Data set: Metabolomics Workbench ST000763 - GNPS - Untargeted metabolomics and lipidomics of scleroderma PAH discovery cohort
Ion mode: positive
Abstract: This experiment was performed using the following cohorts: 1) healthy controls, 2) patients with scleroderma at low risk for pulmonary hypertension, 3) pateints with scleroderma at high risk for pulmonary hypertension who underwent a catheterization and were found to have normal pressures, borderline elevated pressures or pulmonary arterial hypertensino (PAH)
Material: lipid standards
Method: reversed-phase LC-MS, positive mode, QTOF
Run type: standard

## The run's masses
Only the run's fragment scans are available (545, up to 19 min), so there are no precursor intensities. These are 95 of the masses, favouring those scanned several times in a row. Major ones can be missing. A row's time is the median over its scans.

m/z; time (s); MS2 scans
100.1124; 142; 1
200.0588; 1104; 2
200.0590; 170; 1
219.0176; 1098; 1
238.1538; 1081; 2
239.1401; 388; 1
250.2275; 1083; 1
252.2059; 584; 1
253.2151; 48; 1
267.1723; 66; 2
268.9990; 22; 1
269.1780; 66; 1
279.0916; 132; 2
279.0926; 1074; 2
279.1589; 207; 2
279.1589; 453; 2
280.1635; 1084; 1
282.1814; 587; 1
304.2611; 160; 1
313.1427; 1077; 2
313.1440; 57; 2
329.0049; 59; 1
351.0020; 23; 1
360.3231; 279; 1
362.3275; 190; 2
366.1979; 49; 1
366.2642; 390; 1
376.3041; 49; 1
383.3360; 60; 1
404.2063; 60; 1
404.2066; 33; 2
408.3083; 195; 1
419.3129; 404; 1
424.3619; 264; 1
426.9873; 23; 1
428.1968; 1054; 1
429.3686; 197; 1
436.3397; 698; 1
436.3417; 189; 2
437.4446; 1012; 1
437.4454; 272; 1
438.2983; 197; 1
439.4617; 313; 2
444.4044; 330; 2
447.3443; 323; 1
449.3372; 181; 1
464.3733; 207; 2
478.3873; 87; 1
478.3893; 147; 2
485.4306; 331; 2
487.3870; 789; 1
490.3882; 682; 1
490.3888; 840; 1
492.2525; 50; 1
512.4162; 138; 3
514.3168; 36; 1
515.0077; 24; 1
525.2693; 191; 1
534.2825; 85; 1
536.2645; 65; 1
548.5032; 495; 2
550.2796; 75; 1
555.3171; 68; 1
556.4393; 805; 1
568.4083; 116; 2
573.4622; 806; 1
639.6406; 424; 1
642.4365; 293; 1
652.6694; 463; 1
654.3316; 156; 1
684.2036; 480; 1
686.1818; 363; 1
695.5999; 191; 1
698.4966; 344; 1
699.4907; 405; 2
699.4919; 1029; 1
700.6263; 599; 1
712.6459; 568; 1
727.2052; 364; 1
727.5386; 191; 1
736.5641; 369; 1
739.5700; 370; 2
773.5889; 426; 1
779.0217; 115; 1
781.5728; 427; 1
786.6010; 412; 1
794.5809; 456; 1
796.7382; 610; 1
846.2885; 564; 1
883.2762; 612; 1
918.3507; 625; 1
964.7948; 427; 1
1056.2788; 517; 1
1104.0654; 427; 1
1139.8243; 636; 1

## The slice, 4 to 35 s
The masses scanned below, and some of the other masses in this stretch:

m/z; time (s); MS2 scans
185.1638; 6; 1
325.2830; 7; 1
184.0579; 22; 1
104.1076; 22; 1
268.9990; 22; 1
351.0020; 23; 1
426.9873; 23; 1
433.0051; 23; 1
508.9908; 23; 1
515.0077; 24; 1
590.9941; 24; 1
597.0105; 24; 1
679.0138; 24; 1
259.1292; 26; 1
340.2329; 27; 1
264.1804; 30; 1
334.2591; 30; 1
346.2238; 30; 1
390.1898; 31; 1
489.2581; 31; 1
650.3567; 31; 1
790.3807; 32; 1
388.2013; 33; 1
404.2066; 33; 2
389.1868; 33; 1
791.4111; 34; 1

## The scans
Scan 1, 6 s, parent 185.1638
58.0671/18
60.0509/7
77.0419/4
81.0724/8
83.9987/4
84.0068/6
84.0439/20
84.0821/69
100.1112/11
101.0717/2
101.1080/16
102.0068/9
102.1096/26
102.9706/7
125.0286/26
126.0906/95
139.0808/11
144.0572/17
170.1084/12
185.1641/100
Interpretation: Tentative composition C10H21N2O+.
Peak formulas, by exact mass: 84.0439: C4H6NO+; 84.0821: C5H10N+; 100.1112: C6H14N+; 101.1080: C5H13N2+; 126.0906: C7H12NO+; 185.1641: C10H21N2O+ (precursor)

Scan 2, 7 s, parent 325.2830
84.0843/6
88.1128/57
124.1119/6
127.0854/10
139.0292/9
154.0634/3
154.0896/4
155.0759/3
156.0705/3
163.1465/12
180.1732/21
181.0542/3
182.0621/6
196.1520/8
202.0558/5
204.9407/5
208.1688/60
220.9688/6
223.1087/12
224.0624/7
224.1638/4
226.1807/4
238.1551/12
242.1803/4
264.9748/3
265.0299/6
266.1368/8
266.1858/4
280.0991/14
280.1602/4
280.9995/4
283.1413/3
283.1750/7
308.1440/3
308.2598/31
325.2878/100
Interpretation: C19H37N2O2+; most likely C19H36N2O2 as [M+H]+. No structure assigned.
Peak formulas, by exact mass: 88.1128: C5H14N+; 124.1119: C8H14N+; 208.1688: C13H22NO+; 224.1638: C13H22NO2+; 226.1807: C13H24NO2+; 308.2598: C19H34NO2+; 325.2878: C19H37N2O2+ (precursor)
Candidates for C19H36N2O2 [M+H]+, with the chance of each: O=C1CCCCCCCCCCCC(=O)NCCCCCCN1 (in silico) 20%; none of these 80%

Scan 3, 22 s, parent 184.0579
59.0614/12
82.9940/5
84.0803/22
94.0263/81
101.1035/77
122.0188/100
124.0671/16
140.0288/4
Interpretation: Low-mass fragments fit 84.0803 C5H10N+. No formula scored well. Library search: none.

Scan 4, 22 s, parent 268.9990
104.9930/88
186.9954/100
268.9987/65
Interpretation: Likely salt cluster ion: C6H9O6Na4+.

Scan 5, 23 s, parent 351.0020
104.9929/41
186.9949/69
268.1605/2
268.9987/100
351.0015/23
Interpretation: Likely salt cluster ion: C8H12O8Na5+.

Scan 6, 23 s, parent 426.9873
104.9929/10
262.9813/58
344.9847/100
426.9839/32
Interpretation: Likely inorganic or metal-containing ion. A better scan would help confirm this.

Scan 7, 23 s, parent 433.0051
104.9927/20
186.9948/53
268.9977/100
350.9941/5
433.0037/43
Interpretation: Likely salt cluster ion: C10H15O10Na6+.

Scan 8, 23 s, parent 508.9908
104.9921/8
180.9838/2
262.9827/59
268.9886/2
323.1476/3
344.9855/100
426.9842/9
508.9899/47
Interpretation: Likely inorganic or metal-containing ion.

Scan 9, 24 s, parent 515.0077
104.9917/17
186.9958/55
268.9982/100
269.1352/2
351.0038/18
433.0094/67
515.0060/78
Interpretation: Likely salt cluster ion: C12H18O12Na7+.

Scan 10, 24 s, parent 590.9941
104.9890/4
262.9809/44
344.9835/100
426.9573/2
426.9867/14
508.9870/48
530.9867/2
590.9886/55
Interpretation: Likely inorganic or metal-containing ion.

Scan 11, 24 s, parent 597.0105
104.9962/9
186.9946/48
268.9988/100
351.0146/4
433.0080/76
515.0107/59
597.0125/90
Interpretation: Likely salt cluster ion: C14H21O14Na8+.

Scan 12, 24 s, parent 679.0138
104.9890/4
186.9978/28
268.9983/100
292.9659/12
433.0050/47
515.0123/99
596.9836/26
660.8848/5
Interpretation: Likely salt cluster ion: C16H24O16Na9+.

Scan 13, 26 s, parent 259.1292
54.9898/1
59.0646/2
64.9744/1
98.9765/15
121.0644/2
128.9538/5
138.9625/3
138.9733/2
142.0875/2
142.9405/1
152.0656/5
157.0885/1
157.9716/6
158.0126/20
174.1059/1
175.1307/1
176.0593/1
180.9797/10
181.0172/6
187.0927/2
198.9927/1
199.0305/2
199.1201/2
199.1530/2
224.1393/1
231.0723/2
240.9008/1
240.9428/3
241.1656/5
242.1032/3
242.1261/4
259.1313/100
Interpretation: Precursor loses NH3 to 242.1032. Low-mass fragments fit 142.0875 C7H12NO2+. No formula scored well. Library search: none.

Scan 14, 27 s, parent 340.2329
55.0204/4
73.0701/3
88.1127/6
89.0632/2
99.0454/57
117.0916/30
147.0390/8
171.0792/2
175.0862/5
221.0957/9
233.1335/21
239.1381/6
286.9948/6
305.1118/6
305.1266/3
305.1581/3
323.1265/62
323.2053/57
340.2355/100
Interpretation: C15H34NO7+; most likely C15H30O7 as [M+NH4]+. No structure assigned. Likely class: Carboxylic acids and derivatives. A better scan would help confirm this.
Peak formulas, by exact mass: 99.0454: C5H7O2+; 117.0916: C6H13O2+; 323.2053: C15H31O7+; 340.2355: C15H34NO7+ (precursor)
Candidates for C15H30O7 [M+NH4]+, with the chance of each: CCOCCOCCOCCC(=O)OCCOCCOCC (in silico) 16%; none of these 84%

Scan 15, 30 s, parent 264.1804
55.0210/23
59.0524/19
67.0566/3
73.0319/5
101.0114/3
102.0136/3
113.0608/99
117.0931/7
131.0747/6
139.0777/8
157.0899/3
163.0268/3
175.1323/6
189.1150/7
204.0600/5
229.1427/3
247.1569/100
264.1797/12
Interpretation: Tentative composition C12H26NO5+. Another ion of the same compound would help confirm this.

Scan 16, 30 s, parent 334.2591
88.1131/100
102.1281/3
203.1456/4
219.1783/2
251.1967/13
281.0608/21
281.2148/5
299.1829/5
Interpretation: Tentative composition C17H36NO5+. Another ion of the same compound would help confirm this.
Peak formulas, by exact mass: 88.1131: C5H14N+

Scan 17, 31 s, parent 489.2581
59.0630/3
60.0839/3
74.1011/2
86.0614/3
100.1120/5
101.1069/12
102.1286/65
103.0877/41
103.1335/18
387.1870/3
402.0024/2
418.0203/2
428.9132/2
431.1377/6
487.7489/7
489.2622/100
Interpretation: Low-mass fragments fit 103.0877 C4H11N2O+, 102.1286 C6H16N+, 101.1069 C5H13N2+, 100.1120 C6H14N+. No formula scored well. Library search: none.

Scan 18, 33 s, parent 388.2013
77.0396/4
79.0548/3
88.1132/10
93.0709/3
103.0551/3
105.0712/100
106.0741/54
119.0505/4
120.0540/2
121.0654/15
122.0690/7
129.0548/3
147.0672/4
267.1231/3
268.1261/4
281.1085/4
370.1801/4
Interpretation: Low-mass fragments fit 105.0712 C8H9+, 88.1132 C5H14N+. No formula scored well. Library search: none.

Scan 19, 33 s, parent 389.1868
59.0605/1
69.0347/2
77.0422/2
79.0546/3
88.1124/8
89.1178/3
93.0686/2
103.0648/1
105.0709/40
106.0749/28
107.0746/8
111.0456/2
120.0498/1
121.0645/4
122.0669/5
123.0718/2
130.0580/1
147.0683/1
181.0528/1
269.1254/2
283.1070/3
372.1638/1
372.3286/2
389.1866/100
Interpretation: Low-mass fragments fit 105.0709 C8H9+, 88.1124 C5H14N+, 79.0546 C6H7+. No formula scored well. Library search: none.

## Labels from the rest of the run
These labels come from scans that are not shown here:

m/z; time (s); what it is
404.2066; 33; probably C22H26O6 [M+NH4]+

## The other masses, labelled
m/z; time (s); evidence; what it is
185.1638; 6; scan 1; tentatively C10H21N2O+
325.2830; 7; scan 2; probably C19H36N2O2 [M+H]+
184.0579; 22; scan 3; unassigned
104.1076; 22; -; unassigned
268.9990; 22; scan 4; probably a salt cluster ion
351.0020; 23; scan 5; probably a salt cluster ion
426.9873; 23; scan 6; probably an inorganic or metal-containing ion
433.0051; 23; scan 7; probably a salt cluster ion
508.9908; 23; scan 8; probably an inorganic or metal-containing ion
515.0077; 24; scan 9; probably a salt cluster ion
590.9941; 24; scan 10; probably an inorganic or metal-containing ion
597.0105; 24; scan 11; probably a salt cluster ion
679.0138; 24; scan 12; probably a salt cluster ion
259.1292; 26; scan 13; unassigned
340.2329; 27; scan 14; probably C15H30O7 [M+NH4]+
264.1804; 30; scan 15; tentatively C12H26NO5+
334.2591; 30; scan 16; tentatively C17H36NO5+
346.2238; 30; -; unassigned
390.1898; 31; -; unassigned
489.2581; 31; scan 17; unassigned
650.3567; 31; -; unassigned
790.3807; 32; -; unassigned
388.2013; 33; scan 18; unassigned
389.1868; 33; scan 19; unassigned
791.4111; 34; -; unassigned